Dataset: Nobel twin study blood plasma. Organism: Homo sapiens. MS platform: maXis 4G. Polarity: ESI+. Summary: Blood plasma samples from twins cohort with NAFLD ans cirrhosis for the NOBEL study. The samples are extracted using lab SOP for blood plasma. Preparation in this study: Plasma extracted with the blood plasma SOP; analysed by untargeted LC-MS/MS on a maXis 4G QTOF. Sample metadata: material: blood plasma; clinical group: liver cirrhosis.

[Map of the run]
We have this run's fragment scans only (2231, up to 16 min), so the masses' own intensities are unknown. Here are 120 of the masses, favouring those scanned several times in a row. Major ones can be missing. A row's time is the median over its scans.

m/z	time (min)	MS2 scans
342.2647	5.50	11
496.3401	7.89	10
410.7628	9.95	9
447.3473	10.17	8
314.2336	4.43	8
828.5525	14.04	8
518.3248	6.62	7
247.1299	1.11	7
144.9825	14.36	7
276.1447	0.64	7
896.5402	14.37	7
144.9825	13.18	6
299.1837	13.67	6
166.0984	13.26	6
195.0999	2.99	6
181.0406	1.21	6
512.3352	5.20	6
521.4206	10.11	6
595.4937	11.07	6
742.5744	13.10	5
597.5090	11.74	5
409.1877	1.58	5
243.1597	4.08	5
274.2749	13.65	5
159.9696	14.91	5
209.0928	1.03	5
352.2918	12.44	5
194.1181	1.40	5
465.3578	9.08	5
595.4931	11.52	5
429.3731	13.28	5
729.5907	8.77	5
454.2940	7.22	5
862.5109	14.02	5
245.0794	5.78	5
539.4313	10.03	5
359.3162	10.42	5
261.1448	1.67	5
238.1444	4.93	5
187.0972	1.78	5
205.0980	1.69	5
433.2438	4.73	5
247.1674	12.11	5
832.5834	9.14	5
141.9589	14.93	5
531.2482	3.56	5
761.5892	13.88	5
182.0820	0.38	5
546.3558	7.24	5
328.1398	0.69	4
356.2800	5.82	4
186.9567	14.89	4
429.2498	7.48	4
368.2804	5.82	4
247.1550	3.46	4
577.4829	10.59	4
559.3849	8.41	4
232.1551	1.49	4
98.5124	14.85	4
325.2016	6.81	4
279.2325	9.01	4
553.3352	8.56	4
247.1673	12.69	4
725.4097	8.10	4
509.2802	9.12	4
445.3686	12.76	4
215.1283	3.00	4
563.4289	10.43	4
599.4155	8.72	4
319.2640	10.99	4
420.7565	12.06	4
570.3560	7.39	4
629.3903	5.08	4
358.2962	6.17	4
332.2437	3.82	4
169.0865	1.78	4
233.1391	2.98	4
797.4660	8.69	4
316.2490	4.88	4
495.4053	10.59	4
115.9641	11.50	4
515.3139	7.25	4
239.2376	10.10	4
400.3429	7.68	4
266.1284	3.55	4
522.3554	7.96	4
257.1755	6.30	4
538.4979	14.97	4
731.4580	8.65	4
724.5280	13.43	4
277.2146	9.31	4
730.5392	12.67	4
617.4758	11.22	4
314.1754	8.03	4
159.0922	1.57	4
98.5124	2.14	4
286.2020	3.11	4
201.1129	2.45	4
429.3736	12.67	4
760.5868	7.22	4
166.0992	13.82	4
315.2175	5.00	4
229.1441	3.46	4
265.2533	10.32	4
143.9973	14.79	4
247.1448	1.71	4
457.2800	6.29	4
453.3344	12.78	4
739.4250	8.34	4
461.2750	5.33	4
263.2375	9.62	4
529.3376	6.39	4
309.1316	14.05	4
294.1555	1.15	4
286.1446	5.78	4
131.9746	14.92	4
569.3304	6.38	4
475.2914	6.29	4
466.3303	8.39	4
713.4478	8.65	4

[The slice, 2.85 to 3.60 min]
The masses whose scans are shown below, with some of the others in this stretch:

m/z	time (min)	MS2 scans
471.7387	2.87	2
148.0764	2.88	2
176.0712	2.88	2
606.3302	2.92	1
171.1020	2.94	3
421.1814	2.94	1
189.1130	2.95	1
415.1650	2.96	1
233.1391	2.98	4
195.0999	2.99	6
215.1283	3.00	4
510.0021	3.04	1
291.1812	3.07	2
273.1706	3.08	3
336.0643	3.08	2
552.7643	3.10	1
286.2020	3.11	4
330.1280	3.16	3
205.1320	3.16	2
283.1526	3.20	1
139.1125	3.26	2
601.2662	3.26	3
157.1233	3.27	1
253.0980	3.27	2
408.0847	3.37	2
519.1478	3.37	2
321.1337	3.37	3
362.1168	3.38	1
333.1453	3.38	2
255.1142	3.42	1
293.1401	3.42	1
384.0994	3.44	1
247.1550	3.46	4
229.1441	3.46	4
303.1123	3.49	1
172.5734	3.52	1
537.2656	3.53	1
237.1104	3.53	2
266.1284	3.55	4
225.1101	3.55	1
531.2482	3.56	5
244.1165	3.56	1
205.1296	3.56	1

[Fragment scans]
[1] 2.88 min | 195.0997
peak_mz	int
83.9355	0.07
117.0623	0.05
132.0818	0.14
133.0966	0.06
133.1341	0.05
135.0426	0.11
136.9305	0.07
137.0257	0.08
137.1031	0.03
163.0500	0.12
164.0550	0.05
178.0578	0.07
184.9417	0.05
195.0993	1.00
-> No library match. No confident formula.

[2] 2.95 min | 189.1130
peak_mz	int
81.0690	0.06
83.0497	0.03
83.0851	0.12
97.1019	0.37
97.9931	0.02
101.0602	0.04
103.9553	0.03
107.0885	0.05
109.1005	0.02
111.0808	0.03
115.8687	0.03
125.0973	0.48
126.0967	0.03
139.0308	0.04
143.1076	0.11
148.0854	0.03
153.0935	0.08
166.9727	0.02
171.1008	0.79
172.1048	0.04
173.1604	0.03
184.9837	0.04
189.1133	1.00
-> Best ion formula, uncertain: C9H17O4+. This ion alone may not settle the call. Estimated probability 0.80.
Fragment ions:
  189.1133: C9H17O4+ (precursor)
  143.1076: C8H15O2+
  125.0973: C8H13O+
  111.0808: C7H11O+
  101.0602: C5H9O2+
  97.1019: C7H13+
  83.0851: C6H11+

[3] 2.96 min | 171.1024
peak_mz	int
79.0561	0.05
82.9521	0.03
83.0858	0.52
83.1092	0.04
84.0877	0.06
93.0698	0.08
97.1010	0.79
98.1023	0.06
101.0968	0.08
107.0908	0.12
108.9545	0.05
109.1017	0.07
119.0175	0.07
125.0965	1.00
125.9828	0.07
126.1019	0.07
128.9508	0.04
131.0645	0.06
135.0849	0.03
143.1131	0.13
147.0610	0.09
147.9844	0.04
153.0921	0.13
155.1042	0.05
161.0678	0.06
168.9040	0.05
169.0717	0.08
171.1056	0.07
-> Ion formula C9H15O3+; adduct and structure open. Estimated probability 1.00.
Chance of each structure for C9H14O3 [M+H]+:
  3-butyl-3-methyloxolane-2,5-dione, CCCCC1(C)CC(=O)OC1=O: 0.06
  4-butyloxane-2,6-dione, CCCCC1CC(=O)OC(=O)C1: 0.04
  none of these: 0.90
Fragment ions:
  153.0921: C9H13O2+
  125.0965: C8H13O+
  109.1017: C8H13+
  101.0968: C6H13O+
  97.1010: C7H13+
  93.0698: C7H9+
  83.0858: C6H11+

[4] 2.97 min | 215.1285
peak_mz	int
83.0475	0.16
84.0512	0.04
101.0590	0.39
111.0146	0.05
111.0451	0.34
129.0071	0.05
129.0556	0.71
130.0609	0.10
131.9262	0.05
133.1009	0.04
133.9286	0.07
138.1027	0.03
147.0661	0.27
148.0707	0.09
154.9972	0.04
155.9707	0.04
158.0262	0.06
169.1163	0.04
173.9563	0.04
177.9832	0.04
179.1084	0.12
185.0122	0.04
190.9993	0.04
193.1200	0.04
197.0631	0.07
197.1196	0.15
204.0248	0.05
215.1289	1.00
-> Best ion formula, uncertain: C11H19O4+. This scan alone may not settle the call. Estimated probability 0.79.
Fragment ions:
  215.1289: C11H19O4+ (precursor)
  147.0661: C6H11O4+
  133.1009: C10H13+
  129.0556: C6H9O3+
  111.0451: C6H7O2+

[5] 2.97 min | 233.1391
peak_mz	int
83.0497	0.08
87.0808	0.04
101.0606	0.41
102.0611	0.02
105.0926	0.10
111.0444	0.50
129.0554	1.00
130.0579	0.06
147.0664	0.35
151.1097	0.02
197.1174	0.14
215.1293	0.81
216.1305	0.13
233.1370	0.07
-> Likely formula C11H20O5 ([M+H]+, ion C11H21O5+). Estimated probability 0.98.
Chance of each structure for C11H20O5 [M+H]+:
  neopentyl glycol adipate, CC(C)(CO)COC(=O)CCCCC(=O)O: 0.50
  6-(3-hydroxypentoxy)-6-oxohexanoic acid, CCC(O)CCOC(=O)CCCCC(=O)O: 0.04
  none of these: 0.46
Fragment ions:
  233.1370: C11H21O5+ (precursor)
  215.1293: C11H19O4+
  197.1174: C11H17O3+
  147.0664: C6H11O4+
  129.0554: C6H9O3+
  111.0444: C6H7O2+
  101.0606: C5H9O2+
  83.0497: C5H7O+

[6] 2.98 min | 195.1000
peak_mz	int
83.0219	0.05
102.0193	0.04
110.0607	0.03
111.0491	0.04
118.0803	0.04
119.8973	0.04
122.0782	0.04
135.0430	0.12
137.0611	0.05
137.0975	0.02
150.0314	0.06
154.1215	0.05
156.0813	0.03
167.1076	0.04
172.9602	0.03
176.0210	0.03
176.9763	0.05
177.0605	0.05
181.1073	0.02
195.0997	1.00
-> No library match. No confident formula. Low-mass fragments fit 137.0611 C8H9O2+.

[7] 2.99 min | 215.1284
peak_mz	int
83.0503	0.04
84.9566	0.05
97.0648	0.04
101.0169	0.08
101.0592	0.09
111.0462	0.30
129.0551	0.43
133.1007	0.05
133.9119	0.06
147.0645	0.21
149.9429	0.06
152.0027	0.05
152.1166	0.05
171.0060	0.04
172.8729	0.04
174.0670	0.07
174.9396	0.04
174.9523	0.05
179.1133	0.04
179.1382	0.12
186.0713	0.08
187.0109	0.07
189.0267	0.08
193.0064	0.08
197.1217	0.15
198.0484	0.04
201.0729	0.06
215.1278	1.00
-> Best ion formula, uncertain: C11H19O4+.

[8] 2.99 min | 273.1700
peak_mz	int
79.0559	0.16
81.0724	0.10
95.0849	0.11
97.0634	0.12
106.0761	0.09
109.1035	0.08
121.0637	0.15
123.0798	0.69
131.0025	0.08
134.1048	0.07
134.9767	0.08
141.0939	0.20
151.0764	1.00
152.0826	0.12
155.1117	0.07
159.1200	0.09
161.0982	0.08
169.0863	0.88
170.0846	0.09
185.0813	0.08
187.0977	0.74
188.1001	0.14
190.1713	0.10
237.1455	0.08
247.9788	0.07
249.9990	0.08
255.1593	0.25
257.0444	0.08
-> Likely formula C14H24O5 ([M+H]+, ion C14H25O5+). Estimated probability 0.76.
Chance of each structure for C14H24O5 [M+H]+:
  CC(C)CCC1(CC(=O)O)OC(C(C)(C)C)OC1=O: 0.22
  CC=CCC(C(=O)OCC(C)(C)CO)C(C)C(=O)O: 0.09
  CC=CCC(C(=O)O)C(C)C(=O)OCC(C)(C)CO: 0.07
  none of these: 0.62
Fragment ions:
  255.1593: C14H23O4+
  187.0977: C9H15O4+
  185.0813: C9H13O4+
  169.0863: C9H13O3+
  123.0798: C8H11O+
  95.0849: C7H11+

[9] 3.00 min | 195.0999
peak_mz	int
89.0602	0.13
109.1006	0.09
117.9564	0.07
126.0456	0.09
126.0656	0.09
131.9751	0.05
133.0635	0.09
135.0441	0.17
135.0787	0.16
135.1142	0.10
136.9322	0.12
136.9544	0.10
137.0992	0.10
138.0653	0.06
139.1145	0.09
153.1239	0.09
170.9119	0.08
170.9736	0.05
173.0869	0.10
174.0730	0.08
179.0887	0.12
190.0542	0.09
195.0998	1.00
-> Best ion formula, uncertain: C9H16NaO3+.

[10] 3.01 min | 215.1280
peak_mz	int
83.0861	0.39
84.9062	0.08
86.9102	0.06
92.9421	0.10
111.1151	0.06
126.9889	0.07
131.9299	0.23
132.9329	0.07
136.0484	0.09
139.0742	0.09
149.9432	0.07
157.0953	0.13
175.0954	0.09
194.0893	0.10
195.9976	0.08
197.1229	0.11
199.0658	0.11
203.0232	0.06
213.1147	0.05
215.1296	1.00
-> Best ion formula, uncertain: C11H19O4+. This scan alone may not settle the call.

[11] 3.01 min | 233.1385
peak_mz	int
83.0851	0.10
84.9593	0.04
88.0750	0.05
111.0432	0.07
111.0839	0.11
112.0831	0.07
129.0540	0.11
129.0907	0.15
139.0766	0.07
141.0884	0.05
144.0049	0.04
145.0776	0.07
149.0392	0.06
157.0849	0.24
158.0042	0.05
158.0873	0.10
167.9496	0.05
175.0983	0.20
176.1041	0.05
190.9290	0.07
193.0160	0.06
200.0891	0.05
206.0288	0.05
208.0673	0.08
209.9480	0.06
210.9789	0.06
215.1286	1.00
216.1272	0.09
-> Best ion formula, uncertain: C11H21O5+. Estimated probability 0.83.
Chance of each structure for C11H20O5 [M+H]+:
  4-(2-hydroxypropoxycarbonyl)-2-methylhexanoic acid, CCC(CC(C)C(=O)O)C(=O)OCC(C)O: 0.15
  CC1(C)OC(CO)C2OC(C)(C)OCC2O1: 0.06
  bis(2,2-dimethyl-1,3-dioxolan-4-yl)methanol, CC1(C)OCC(C(O)C2COC(C)(C)O2)O1: 0.05
  none of these: 0.74
Fragment ions:
  215.1286: C11H19O4+
  139.0766: C8H11O2+
  129.0907: C7H13O2+
  83.0851: C6H11+

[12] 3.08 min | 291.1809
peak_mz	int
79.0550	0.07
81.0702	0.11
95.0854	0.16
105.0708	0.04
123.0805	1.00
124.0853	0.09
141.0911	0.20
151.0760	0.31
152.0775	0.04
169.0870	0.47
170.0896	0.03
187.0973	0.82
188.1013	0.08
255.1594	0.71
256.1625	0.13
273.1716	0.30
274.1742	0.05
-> Likely formula C14H26O6 ([M+H]+, ion C14H27O6+). Estimated probability 0.98.
Fragment ions:
  273.1716: C14H25O5+
  255.1594: C14H23O4+
  187.0973: C9H15O4+
  151.0760: C9H11O2+
  141.0911: C8H13O2+
  123.0805: C8H11O+
  95.0854: C7H11+
  81.0702: C6H9+
  79.0550: C6H7+

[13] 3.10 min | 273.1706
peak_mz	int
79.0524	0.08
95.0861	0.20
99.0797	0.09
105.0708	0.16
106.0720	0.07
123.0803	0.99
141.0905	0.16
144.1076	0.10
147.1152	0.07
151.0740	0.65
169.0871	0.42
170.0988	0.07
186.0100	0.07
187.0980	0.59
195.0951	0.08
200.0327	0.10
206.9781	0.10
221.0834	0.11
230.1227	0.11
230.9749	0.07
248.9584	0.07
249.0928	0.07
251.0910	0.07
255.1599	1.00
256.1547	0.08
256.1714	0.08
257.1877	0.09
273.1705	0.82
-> Appears at about the same time as scan 12, and the two masses fit one molecule, C14H26O6, as [M+H]+ there and [M+H-H2O]+ here. So this ion is probably C14H25O5+.
Chance of each structure for C14H24O5 [M+H]+:
  CC=CCC(C(=O)O)C(C)C(=O)OCC(C)(C)CO: 0.15
  CC(C)CCC1(CC(=O)O)OC(C(C)(C)C)OC1=O: 0.14
  CC=CCC(C(=O)OCC(C)(C)CO)C(C)C(=O)O: 0.12
  none of these: 0.59
Fragment ions:
  273.1705: C14H25O5+ (precursor)
  255.1599: C14H23O4+
  187.0980: C9H15O4+
  169.0871: C9H13O3+
  141.0905: C8H13O2+
  123.0803: C8H11O+
  105.0708: C8H9+
  95.0861: C7H11+

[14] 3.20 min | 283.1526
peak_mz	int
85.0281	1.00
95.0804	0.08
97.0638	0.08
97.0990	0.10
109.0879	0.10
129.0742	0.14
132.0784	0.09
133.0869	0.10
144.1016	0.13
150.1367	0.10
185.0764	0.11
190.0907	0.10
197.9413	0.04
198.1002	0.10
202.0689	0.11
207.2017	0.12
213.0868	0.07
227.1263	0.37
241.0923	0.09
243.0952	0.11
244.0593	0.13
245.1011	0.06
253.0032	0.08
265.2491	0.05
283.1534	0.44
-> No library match. No confident formula. Low-mass fragments fit 133.0869 C6H13O3+, 85.0281 C4H5O2+.

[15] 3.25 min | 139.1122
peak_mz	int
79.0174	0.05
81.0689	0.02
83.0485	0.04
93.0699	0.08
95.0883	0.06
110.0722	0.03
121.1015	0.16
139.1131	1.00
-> Ion formula C9H15O+; adduct and structure open. Estimated probability 1.00.
Fragment ions:
  139.1131: C9H15O+ (precursor)
  121.1015: C9H13+
  93.0699: C7H9+
  83.0485: C5H7O+

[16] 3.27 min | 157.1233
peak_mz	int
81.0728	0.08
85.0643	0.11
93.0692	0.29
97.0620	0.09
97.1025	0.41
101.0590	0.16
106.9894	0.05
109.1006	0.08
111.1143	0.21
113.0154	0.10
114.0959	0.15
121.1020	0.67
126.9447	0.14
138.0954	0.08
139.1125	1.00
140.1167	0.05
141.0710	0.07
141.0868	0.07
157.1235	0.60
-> Best ion formula, uncertain: C9H17O2+. This ion alone may not settle the call. Estimated probability 0.83.
Fragment ions:
  157.1235: C9H17O2+ (precursor)
  139.1125: C9H15O+
  121.1020: C9H13+
  109.1006: C8H13+
  101.0590: C5H9O2+
  93.0692: C7H9+
  85.0643: C5H9O+

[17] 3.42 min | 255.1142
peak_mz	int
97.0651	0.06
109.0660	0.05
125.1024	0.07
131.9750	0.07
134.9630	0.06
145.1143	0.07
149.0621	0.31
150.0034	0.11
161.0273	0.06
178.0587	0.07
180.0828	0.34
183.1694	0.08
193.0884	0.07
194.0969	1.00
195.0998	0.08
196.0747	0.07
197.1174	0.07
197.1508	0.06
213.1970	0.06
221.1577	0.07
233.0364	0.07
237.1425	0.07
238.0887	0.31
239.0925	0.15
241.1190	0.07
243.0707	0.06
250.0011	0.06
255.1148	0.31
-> Best ion formula, uncertain: C15H15N2O2+. This ion alone may not settle the call.

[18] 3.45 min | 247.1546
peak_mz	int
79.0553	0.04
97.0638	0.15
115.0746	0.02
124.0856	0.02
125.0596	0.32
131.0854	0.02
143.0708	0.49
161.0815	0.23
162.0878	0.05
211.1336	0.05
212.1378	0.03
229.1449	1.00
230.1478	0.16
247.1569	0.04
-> Likely formula C12H22O5 ([M+H]+, ion C12H23O5+). Estimated probability 0.96.
Chance of each structure for C12H22O5 [M+H]+:
  CC(C)(CO)COC(=O)CCCCCC(=O)O (in silico): 0.15
  7-(5-hydroxypentoxy)-7-oxoheptanoic acid, O=C(O)CCCCCC(=O)OCCCCCO: 0.14
  none of these: 0.71
Fragment ions:
  247.1569: C12H23O5+ (precursor)
  229.1449: C12H21O4+
  211.1336: C12H19O3+
  161.0815: C7H13O4+
  143.0708: C7H11O3+
  125.0596: C7H9O2+
  79.0553: C6H7+

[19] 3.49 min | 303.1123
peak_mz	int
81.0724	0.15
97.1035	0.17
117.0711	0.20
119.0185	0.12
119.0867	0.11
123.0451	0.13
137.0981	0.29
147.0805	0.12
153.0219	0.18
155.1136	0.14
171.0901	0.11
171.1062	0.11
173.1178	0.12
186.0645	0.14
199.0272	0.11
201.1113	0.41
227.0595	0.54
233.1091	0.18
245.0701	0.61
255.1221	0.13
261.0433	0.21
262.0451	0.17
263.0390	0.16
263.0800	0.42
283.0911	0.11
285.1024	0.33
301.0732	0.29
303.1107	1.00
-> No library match. No confident formula. Precursor loses H2O to 285.1024. Low-mass fragments fit 123.0451 C7H7O2+, 119.0867 C9H11+, 117.0711 C9H9+.

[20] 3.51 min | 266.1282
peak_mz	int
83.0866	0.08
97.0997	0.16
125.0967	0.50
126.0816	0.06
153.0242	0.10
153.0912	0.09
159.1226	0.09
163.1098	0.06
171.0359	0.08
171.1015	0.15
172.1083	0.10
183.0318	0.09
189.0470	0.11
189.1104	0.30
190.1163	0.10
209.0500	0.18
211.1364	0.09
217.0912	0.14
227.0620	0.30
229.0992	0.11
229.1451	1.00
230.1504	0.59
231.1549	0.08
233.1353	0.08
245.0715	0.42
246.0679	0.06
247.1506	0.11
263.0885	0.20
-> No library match. No confident formula. Low-mass fragments fit 172.1083 C7H14N3O2+, 125.0967 C8H13O+, 83.0866 C6H11+.

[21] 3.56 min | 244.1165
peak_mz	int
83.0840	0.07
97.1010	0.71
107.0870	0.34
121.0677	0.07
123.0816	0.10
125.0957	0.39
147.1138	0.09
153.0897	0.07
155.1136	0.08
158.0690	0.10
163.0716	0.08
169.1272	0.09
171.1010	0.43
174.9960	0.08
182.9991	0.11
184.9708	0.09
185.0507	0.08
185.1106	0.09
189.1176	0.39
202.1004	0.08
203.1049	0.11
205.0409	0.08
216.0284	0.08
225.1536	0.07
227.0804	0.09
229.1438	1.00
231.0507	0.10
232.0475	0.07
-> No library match. No confident formula. Low-mass fragments fit 97.1010 C7H13+.

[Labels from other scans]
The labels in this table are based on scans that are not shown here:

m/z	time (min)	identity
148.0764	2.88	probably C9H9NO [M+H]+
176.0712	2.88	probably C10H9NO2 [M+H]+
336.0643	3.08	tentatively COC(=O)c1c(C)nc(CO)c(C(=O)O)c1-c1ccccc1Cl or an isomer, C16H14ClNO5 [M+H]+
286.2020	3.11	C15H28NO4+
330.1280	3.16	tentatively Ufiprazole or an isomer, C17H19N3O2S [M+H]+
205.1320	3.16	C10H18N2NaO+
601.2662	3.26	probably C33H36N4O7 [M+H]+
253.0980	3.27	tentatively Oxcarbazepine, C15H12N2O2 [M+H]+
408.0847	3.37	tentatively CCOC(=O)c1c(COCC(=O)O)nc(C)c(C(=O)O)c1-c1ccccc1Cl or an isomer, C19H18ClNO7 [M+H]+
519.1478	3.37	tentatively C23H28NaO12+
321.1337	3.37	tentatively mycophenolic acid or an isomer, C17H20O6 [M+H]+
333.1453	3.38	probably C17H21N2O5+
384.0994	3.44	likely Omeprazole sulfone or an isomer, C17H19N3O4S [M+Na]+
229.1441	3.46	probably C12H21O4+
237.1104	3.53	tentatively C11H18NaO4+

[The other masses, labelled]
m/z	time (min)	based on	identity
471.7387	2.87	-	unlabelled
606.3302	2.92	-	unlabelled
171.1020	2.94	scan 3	C9H15O3+
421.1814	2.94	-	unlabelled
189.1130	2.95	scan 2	tentatively C9H17O4+
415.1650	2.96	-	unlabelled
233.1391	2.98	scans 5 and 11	probably C11H20O5 [M+H]+
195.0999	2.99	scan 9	tentatively C9H16NaO3+
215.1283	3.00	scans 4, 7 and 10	tentatively C11H19O4+
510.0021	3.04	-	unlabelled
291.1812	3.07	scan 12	probably C14H26O6 [M+H]+
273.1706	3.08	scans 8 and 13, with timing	probably [M+H-H2O]+ of the molecule that gives 291.1812 (C14H26O6)
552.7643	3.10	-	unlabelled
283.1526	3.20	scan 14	unlabelled
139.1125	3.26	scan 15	C9H15O+
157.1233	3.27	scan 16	tentatively C9H17O2+
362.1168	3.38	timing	probably [M+H]+ of the molecule that gives 384.0994 (likely Omeprazole sulfone or an isomer)
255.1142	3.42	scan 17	tentatively C15H15N2O2+
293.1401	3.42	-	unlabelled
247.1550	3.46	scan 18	probably C12H22O5 [M+H]+
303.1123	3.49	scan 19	unlabelled
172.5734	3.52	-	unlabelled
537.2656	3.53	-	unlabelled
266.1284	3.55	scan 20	unlabelled
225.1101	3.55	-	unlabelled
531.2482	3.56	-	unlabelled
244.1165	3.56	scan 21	unlabelled
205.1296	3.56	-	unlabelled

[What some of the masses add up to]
- At 3.07 min, 2 masses probably come from one molecule, C14H26O6: 291.1812 [M+H]+ and 273.1706 [M+H-H2O]+.
- At 3.44 min, 2 masses probably come from one molecule, likely Omeprazole sulfone or an isomer (C17H19N3O4S): 384.0994 [M+Na]+ and 362.1168 [M+H]+.